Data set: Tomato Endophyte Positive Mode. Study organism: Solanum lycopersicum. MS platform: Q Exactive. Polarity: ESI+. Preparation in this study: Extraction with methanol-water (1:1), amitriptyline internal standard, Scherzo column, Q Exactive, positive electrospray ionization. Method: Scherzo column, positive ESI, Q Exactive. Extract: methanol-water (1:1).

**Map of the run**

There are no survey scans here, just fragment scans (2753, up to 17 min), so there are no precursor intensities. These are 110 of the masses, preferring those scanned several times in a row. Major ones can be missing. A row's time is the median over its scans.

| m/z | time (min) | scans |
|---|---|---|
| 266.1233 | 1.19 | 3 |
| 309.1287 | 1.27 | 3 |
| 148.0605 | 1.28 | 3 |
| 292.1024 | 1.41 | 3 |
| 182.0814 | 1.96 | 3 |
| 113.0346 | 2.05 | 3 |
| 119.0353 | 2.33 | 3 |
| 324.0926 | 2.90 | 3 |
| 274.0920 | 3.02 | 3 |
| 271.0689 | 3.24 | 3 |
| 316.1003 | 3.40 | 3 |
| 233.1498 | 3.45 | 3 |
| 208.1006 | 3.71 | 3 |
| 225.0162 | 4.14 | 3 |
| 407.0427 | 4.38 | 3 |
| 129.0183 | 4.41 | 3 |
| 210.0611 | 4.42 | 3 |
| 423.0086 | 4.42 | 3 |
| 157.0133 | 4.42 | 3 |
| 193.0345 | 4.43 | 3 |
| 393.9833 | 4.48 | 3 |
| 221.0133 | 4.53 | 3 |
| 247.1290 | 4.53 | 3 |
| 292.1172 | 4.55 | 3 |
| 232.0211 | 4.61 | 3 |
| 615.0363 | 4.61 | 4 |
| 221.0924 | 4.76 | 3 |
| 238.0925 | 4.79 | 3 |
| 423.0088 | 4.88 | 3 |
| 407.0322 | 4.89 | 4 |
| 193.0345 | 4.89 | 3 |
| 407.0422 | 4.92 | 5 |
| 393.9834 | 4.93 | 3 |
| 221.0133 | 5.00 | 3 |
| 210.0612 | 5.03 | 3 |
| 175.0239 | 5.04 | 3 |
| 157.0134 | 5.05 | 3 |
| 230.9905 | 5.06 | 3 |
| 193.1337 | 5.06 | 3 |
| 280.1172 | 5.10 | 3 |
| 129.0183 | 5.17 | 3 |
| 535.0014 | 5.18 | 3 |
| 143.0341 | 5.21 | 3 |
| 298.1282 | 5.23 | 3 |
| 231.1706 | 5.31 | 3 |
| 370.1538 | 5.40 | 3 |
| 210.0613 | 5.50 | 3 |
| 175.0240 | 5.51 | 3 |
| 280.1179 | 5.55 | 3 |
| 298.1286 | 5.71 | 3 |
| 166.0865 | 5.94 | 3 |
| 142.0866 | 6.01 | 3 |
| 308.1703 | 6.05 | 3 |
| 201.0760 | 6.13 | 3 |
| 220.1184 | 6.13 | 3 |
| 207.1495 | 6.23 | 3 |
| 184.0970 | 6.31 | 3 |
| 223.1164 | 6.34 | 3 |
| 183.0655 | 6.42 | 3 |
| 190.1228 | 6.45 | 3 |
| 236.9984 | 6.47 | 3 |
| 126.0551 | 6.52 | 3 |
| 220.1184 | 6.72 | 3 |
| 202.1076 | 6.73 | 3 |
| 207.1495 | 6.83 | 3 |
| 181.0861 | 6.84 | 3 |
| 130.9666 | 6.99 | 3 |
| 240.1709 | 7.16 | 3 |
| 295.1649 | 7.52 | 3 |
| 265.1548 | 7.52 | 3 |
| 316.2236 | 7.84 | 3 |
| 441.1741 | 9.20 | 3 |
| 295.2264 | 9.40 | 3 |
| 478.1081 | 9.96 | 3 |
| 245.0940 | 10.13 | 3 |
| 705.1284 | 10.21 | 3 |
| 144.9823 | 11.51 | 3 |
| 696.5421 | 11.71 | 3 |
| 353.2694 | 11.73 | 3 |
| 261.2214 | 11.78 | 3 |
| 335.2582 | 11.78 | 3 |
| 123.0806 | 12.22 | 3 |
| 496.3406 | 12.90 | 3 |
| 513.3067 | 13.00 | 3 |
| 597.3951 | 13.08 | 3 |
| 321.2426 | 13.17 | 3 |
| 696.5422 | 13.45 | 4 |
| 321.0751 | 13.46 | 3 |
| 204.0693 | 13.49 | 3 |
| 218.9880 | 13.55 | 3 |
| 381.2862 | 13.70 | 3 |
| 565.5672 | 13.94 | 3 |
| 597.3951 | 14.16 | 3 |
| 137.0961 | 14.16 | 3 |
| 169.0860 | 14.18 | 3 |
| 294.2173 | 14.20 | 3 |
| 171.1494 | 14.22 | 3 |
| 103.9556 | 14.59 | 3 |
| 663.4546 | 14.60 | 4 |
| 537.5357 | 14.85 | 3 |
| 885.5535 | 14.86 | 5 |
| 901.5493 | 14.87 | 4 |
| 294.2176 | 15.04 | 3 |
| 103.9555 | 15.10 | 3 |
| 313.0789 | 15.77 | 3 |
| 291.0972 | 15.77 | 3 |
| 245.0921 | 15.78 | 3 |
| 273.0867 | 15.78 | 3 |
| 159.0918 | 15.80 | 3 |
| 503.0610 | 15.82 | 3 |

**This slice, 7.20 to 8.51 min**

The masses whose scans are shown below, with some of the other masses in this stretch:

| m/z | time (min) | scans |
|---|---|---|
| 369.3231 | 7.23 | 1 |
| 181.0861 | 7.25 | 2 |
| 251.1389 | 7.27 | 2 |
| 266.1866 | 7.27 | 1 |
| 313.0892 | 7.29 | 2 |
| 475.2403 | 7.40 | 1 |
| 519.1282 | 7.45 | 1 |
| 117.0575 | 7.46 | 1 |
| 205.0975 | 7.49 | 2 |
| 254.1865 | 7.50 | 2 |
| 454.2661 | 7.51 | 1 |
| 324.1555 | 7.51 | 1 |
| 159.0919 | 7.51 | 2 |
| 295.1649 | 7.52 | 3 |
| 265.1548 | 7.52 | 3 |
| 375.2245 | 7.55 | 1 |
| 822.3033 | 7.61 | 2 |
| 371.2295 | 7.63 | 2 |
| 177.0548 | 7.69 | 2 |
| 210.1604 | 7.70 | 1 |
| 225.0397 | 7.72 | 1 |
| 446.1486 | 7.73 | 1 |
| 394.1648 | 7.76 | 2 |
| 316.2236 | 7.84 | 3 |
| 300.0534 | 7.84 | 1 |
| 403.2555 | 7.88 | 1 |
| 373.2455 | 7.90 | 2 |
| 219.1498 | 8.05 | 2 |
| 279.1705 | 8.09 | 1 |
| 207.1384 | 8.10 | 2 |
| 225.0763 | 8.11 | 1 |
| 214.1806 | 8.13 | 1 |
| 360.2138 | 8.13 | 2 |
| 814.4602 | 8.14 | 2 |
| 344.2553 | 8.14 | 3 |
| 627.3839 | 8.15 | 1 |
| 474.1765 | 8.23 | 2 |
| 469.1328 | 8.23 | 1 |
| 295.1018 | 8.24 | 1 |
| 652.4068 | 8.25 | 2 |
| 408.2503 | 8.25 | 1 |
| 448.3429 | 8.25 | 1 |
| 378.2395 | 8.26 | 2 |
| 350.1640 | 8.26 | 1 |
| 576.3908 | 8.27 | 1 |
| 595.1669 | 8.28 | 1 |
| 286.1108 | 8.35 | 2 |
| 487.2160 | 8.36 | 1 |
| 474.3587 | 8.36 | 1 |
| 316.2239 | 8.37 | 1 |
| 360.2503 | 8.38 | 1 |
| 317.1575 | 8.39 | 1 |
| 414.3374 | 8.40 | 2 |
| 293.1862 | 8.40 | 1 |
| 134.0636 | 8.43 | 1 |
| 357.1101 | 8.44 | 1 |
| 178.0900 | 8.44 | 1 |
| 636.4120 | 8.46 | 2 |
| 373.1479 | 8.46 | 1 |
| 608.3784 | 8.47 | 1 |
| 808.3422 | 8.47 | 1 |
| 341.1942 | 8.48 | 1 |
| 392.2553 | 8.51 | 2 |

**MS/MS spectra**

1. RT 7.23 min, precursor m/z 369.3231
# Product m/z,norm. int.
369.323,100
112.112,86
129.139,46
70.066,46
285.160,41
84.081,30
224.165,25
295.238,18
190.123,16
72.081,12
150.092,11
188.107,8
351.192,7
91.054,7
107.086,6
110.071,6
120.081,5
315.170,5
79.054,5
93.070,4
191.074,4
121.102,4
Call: Ion C20H41N4O2+, likely [M+H]+ of C20H40N4O2; structure open.
Peaks:
70.066 C4H8N+
72.081 C4H10N+
79.054 C6H7+
84.081 C5H10N+
91.054 C7H7+
93.070 C7H9+
107.086 C8H11+
110.071 C5H8N3+
112.112 C7H14N+
120.081 C8H10N+
121.102 C9H13+
129.139 C7H17N2+
150.092 C9H12NO+
188.107 C12H14NO+
190.123 C12H16NO+
224.165 C13H22NO2+
295.238 C17H31N2O2+ (loss of C3H10N2)
369.323 precursor

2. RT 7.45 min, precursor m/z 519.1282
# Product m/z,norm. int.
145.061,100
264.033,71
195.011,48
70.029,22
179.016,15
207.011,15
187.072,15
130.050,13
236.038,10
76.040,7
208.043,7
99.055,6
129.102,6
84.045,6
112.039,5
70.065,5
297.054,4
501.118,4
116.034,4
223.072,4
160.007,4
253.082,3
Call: Small ions: 145.061 C5H9N2O3+, 130.050 C5H8NO3+, 112.039 C5H6NO2+, 99.055 C4H7N2O+, 84.045 C4H6NO+, 76.040 C2H6NO2+, 70.029 C3H4NO+. Tentative formulas, best first: C20H27N2O12S+, score 0.17.

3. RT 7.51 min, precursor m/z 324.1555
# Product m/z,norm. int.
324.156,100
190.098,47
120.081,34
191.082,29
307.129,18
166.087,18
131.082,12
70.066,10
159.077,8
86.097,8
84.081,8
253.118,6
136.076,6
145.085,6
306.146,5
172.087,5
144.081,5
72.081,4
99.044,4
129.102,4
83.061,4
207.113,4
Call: Tentatively Ala-Ser-Phe, CC(N)C(=O)NC(CO)C(=O)NC(Cc1ccccc1)C(=O)O or a related isomer (C15H21N3O5, [M+H]+).
Possible structures for C15H21N3O5 [M+H]+ (probability):
Ala-Ser-Phe, CC(N)C(=O)NC(CO)C(=O)NC(Cc1ccccc1)C(=O)O (36%)
Ser-Ala-Phe, CC(NC(=O)C(N)CO)C(=O)NC(Cc1ccccc1)C(=O)O (7%)
Gly-Thr-Phe, CC(O)C(NC(=O)CN)C(=O)NC(Cc1ccccc1)C(=O)O (4%)
none of these (53%)
Peaks:
70.066 C4H8N+
72.081 C4H10N+
83.061 C4H7N2+
84.081 C5H10N+
86.097 C5H12N+
99.044 C5H7O2+
120.081 C8H10N+
129.102 C6H13N2O+
131.082 C5H11N2O2+
136.076 C8H10NO+
144.081 C10H10N+
159.077 C6H11N2O3+
166.087 C9H12NO2+
172.087 C10H10N3+
190.098 C10H12N3O+
191.082 C10H11N2O2+
207.113 C11H15N2O2+
253.118 C12H17N2O4+ (loss of C3H5NO)
306.146 C15H20N3O4+ (loss of H2O)
307.129 C15H19N2O5+ (loss of NH3)
324.156 precursor

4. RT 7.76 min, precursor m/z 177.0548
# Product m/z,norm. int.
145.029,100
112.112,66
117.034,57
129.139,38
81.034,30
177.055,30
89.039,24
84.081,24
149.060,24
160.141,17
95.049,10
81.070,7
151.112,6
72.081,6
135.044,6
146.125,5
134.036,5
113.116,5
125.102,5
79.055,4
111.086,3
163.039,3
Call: Mass differences fit CO to 149.060, CH4O to 145.029, C2H4O2 to 117.034. Small ions: 95.049 C6H7O+, 89.039 C7H5+, 81.034 C5H5O+, 72.081 C4H10N+.

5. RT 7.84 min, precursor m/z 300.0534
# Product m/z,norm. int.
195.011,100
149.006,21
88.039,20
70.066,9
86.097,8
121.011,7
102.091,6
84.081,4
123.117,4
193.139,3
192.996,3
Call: Ion C12H14NO6S+, likely [M+H]+ of C12H13NO6S; structure open.
Possible structures for C12H13NO6S [M+H]+ (probability):
NC(CSc1c(C=CC(=O)O)ccc(O)c1O)C(=O)O (28%)
NC(CSC(=Cc1ccc(O)c(O)c1)C(=O)O)C(=O)O (in silico) (7%)
none of these (65%)
Peaks:
70.066 C4H8N+
84.081 C5H10N+
88.039 C3H6NO2+
121.011 C7H5S+
149.006 C8H5OS+
195.011 C9H7O3S+

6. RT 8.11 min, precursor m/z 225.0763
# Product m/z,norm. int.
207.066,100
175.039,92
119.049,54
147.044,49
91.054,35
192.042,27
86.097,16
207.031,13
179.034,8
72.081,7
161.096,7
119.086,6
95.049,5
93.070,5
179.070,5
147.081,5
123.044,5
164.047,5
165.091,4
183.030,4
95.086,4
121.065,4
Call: Mass differences fit H2O to 207.066. Small ions: 119.086 C9H11+, 95.049 C6H7O+, 93.070 C7H9+, 91.054 C7H7+, 72.081 C4H10N+.

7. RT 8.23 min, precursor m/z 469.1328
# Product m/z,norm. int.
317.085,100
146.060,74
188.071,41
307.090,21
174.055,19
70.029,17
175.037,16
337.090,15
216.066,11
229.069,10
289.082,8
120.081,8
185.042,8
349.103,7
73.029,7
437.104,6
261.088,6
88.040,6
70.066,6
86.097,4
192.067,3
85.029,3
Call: Mass differences fit C5H8O4 to 337.090. Small ions: 120.081 C8H10N+, 88.040 C3H6NO2+, 73.029 C3H5O2+, 70.066 C4H8N+, 70.029 C3H4NO+.

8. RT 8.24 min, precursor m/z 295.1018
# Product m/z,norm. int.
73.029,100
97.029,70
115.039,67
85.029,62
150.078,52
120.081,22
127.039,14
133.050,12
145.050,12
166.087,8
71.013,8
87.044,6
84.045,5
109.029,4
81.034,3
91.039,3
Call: Mass differences fit C6H10O5 to 133.050, C6H12O6 to 115.039. Small ions: 150.078 C6H8N5+, 127.039 C6H7O3+, 115.039 C5H7O3+, 97.029 C5H5O2+, 87.044 C4H7O2+, 85.029 C4H5O2+, 73.029 C3H5O2+, 71.013 C3H3O2+. Tentative formulas, best first: C11H19O9+, score 0.43. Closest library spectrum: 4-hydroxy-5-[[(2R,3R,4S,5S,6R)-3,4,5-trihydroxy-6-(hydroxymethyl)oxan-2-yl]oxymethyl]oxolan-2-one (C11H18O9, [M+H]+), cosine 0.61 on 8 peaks; too weak to name it. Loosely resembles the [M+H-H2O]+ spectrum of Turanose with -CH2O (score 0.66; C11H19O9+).

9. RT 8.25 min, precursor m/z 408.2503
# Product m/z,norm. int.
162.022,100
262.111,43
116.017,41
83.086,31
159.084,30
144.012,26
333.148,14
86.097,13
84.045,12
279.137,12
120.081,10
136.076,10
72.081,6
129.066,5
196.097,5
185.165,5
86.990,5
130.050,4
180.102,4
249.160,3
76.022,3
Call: Ion C21H34N3O5+, likely [M+H]+ of C21H33N3O5; structure open. Class: Polypeptides. A better scan would help confirm this.
Peaks:
72.081 C4H10N+
83.086 C6H11+
84.045 C4H6NO+
86.097 C5H12N+
120.081 C8H10N+
129.066 C5H9N2O2+
136.076 C8H10NO+
185.165 C10H21N2O+
196.097 C10H14NO3+
279.137 C19H19O2+

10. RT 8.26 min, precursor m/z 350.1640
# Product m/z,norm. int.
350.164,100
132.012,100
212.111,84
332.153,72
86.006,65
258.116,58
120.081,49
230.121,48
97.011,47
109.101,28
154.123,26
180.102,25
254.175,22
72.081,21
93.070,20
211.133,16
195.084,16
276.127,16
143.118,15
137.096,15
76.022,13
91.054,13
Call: Ion C15H28NO6S+, likely [M+H]+ of C15H27NO6S; structure open.
Possible structures for C15H27NO6S [M+H]+ (probability):
O=C(CCCCCCCC1NC(C(=O)O)CS1)OCC(O)CO (in silico) (21%)
none of these (79%)
Peaks:
72.081 C4H10N+
76.022 C2H6NS+
86.006 C3H4NS+
91.054 C7H7+
93.070 C7H9+
97.011 C5H5S+
109.101 C8H13+
120.081 C8H10N+
132.012 C4H6NO2S+
137.096 C9H13O+
154.123 C9H16NO+
180.102 C10H14NO2+
211.133 C12H19O3+
212.111 C11H18NOS+
230.121 C11H20NO2S+
254.175 C14H24NO3+ (loss of CH4O3S)
258.116 C12H20NO3S+ (loss of C3H8O3)
276.127 C12H22NO4S+ (loss of C3H6O2)
332.153 C15H26NO5S+ (loss of H2O)
350.164 precursor

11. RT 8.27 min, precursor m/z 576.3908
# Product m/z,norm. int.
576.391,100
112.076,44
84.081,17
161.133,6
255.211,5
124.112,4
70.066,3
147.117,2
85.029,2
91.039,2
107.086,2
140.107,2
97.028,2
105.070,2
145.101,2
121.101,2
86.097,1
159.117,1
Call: Best ion formula, uncertain: C33H54NO7+.
Peaks:
70.066 C4H8N+
84.081 C5H10N+
85.029 C4H5O2+
91.039 C3H7O3+
107.086 C8H11+
112.076 C6H10NO+
124.112 C8H14N+
140.107 C8H14NO+
147.117 C11H15+
161.133 C12H17+
255.211 C19H27+
576.391 precursor

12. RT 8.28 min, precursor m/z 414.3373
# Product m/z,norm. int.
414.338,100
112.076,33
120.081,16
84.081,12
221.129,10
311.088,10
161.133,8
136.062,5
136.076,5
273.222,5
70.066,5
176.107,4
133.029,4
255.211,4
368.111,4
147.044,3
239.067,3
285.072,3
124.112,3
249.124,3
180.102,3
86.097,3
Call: Small ions: 161.133 C12H17+, 124.112 C8H14N+, 120.081 C8H10N+, 112.076 C6H10NO+, 86.097 C5H12N+, 84.081 C5H10N+, 70.066 C4H8N+. Tentative formulas, best first: C27H44NO2+, score 0.36.

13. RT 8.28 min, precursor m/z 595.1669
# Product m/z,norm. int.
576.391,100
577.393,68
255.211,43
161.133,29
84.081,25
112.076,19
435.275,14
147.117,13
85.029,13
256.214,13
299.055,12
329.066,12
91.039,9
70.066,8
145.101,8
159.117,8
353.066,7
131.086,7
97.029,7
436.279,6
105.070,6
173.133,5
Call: Small ions: 173.133 C13H17+, 161.133 C12H17+, 159.117 C12H15+, 147.117 C11H15+, 145.101 C11H13+, 131.086 C10H11+, 112.076 C6H10NO+, 105.070 C8H9+, 97.029 C5H5O2+, 91.039 C3H7O3+, 85.029 C4H5O2+, 84.081 C5H10N+, 70.066 C4H8N+.

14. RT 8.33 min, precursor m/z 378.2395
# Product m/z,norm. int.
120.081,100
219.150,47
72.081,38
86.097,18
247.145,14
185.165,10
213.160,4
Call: Tentatively Phe-Leu-Val, CC(C)CC(NC(=O)C(N)Cc1ccccc1)C(=O)NC(C(=O)O)C(C)C or a related isomer (C20H31N3O4, [M+H]+). Class: Polypeptides.
Peaks:
72.081 C4H10N+
86.097 C5H12N+
120.081 C8H10N+
185.165 C10H21N2O+
219.150 C13H19N2O+
247.145 C14H19N2O2+

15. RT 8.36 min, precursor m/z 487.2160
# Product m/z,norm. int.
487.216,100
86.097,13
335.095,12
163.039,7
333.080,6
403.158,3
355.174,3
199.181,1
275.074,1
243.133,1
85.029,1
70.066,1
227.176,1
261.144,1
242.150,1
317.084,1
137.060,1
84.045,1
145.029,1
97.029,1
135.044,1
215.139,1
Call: Mass differences fit C5H8O4 to 355.174. Small ions: 97.029 C5H5O2+, 86.097 C5H12N+, 85.029 C4H5O2+, 84.045 C4H6NO+, 70.066 C4H8N+.

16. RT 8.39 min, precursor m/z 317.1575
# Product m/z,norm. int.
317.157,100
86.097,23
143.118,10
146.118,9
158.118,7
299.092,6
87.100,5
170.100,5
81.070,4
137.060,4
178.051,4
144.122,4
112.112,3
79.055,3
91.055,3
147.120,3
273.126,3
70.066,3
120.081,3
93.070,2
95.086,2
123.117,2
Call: Small ions: 158.118 C8H16NO2+, 143.118 C7H15N2O+, 137.060 C8H9O2+, 123.117 C9H15+, 120.081 C8H10N+, 112.112 C7H14N+, 95.086 C7H11+, 93.070 C7H9+, 91.055 C7H7+, 86.097 C5H12N+, 81.070 C6H9+, 79.055 C6H7+, 70.066 C4H8N+.

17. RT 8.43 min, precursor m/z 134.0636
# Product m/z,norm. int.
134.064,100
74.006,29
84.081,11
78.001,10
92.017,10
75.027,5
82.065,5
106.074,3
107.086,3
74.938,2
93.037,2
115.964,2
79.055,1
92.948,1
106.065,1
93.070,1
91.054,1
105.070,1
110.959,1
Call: Ion C5H12NOS+, likely [M+H]+ of C5H11NOS; structure open.
Possible structures for C5H11NOS [M+H]+ (probability):
CC(C)CC(=N)SO (in silico) (18%)
none of these (82%)
Peaks:
74.006 C2H4NS+ (loss of C3H8O)
75.027 C3H7S+ (loss of C2H5NO)
78.001 CH4NOS+ (loss of C4H8)
82.065 C5H8N+
84.081 C5H10N+ (loss of H2OS)
92.017 C2H6NOS+ (loss of C3H6)
93.037 C3H9OS+ (loss of C2H3N)
134.064 precursor

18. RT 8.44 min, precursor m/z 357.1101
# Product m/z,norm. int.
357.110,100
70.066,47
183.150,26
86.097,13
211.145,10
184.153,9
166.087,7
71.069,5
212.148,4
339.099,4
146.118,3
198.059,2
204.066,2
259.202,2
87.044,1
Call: Ion C13H22N2NaO6S+, likely [M+Na]+ of C13H22N2O6S; structure open. Class: Carboxylic acids and derivatives. Another ion of the same compound would help confirm this.
Peaks:
70.066 C4H8N+
86.097 C5H12N+
146.118 C7H16NO2+
166.087 C9H12NO2+
183.150 C10H19N2O+
198.059 C9H12NO2S+
204.066 C11H10NO3+
211.145 C11H19N2O2+
339.099 C13H20N2NaO5S+ (loss of H2O)
357.110 precursor

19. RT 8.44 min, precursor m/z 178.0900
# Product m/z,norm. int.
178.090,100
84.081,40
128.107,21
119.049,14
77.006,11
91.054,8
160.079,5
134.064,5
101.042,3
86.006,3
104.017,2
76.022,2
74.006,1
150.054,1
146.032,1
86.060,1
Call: Best ion formula, uncertain: C7H16NO2S+.
Peaks:
77.006 C2H5OS+
84.081 C5H10N+ (loss of C2H6O2S)
86.006 C3H4NS+
91.054 C7H7+
101.042 C5H9S+ (loss of C2H7NO2)
104.017 C3H6NOS+ (loss of C4H10O)
128.107 C7H14NO+ (loss of H2OS)
134.064 C5H12NOS+ (loss of C2H4O)
160.079 C7H14NOS+ (loss of H2O)
178.090 precursor

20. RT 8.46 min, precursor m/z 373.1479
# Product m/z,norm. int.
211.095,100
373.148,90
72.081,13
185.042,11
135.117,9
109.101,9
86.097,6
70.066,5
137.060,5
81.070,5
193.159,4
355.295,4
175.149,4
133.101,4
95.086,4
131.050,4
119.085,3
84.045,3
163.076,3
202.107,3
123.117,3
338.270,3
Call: Best ion formula, uncertain: C15H26NaO9+. A better scan would help confirm this.
Peaks:
81.070 C6H9+
109.101 C8H13+
135.117 C10H15+
137.060 C8H9O2+
185.042 C6H10NaO5+
193.159 C13H21O+
211.095 C9H16NaO4+
373.148 precursor

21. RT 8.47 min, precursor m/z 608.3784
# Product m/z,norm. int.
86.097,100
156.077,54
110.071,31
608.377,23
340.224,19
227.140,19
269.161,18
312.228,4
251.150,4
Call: Ion C29H50N7O7+, likely [M+H]+ of C29H49N7O7; structure open. Class: Polypeptides.
Peaks:
86.097 C5H12N+
110.071 C5H8N3+
156.077 C6H10N3O2+
227.140 C11H19N2O3+
312.228 C16H30N3O3+
608.377 precursor

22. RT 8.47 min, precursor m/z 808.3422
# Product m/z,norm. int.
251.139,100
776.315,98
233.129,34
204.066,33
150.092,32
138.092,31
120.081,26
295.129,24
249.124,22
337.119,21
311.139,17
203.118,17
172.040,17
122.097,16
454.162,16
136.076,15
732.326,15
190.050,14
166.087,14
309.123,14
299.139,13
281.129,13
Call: Best ion formula, uncertain: C40H50N5O13+.
Peaks:
120.081 C8H10N+
122.097 C8H12N+
136.076 C8H10NO+
138.092 C8H12NO+
150.092 C9H12NO+
166.087 C9H12NO2+
172.040 C10H6NO2+
190.050 C10H8NO3+
203.118 C12H15N2O+
204.066 C11H10NO3+
233.129 C13H17N2O2+
249.124 C13H17N2O3+
251.139 C13H19N2O3+
281.129 C17H17N2O2+
295.129 C14H19N2O5+
299.139 C17H19N2O3+
309.123 C18H17N2O3+
311.139 C18H19N2O3+
337.119 C19H17N2O4+
454.162 C23H24N3O7+
732.326 C38H46N5O10+ (loss of C2H4O3)
776.315 C39H46N5O12+ (loss of CH4O)

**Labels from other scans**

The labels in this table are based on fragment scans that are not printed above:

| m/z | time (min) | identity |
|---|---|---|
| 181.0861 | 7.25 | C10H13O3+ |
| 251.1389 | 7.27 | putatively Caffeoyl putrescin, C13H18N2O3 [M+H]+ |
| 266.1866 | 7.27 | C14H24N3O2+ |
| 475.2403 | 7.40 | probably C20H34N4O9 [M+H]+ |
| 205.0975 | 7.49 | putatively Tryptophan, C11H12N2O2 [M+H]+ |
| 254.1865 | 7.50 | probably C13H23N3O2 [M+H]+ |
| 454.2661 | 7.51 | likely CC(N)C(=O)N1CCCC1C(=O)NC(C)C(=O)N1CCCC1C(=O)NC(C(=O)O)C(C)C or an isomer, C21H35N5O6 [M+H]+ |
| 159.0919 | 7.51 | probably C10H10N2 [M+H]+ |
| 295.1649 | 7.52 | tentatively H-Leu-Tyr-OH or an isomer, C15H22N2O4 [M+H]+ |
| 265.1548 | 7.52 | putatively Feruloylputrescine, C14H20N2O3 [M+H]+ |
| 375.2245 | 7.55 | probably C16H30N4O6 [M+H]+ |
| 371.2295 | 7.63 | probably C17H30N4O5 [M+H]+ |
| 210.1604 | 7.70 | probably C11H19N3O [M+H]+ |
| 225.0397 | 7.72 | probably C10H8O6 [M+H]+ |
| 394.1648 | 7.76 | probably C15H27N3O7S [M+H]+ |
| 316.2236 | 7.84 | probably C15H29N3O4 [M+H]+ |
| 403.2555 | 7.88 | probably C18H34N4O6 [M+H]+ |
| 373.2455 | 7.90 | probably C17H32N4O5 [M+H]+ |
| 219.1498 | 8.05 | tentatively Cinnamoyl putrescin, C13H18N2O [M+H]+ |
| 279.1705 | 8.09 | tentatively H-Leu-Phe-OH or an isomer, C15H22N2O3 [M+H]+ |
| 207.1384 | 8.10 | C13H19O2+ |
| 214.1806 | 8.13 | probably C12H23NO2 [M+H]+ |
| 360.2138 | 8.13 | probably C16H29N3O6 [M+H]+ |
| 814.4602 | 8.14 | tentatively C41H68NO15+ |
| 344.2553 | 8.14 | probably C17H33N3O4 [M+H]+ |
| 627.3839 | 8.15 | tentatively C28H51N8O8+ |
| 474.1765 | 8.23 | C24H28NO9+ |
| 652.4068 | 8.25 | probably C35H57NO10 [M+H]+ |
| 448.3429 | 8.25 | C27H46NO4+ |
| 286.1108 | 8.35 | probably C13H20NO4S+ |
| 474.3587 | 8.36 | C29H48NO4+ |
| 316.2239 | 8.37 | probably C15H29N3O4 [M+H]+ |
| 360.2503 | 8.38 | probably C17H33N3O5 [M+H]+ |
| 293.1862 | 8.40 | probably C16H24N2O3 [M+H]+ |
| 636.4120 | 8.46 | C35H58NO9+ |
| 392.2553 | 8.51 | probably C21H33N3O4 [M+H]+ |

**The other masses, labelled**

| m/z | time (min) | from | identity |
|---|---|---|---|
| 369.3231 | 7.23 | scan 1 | probably C20H40N4O2 [M+H]+ |
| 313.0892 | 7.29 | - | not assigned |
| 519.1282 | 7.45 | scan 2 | not assigned |
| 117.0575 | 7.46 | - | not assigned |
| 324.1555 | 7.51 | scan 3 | tentatively Ala-Ser-Phe or an isomer, C15H21N3O5 [M+H]+ |
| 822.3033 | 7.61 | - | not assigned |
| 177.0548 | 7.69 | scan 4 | not assigned |
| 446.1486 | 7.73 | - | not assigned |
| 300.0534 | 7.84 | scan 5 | probably C12H13NO6S [M+H]+ |
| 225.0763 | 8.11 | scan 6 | not assigned |
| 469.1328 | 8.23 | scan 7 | not assigned |
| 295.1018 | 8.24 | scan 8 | not assigned |
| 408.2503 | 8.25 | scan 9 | probably C21H33N3O5 [M+H]+ |
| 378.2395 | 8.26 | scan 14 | tentatively Phe-Leu-Val or an isomer, C20H31N3O4 [M+H]+ |
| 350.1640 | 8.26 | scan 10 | probably C15H27NO6S [M+H]+ |
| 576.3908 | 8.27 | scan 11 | tentatively C33H54NO7+ |
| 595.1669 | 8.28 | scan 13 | not assigned |
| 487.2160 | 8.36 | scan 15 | not assigned |
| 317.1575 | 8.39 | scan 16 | not assigned |
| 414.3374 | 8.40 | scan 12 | not assigned |
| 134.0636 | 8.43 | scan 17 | probably C5H11NOS [M+H]+ |
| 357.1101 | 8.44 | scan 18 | probably C13H22N2O6S [M+Na]+ |
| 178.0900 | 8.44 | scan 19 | tentatively C7H16NO2S+ |
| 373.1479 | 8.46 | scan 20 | tentatively C15H26NaO9+ |
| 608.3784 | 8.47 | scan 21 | probably C29H49N7O7 [M+H]+ |
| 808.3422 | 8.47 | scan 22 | tentatively C40H50N5O13+ |
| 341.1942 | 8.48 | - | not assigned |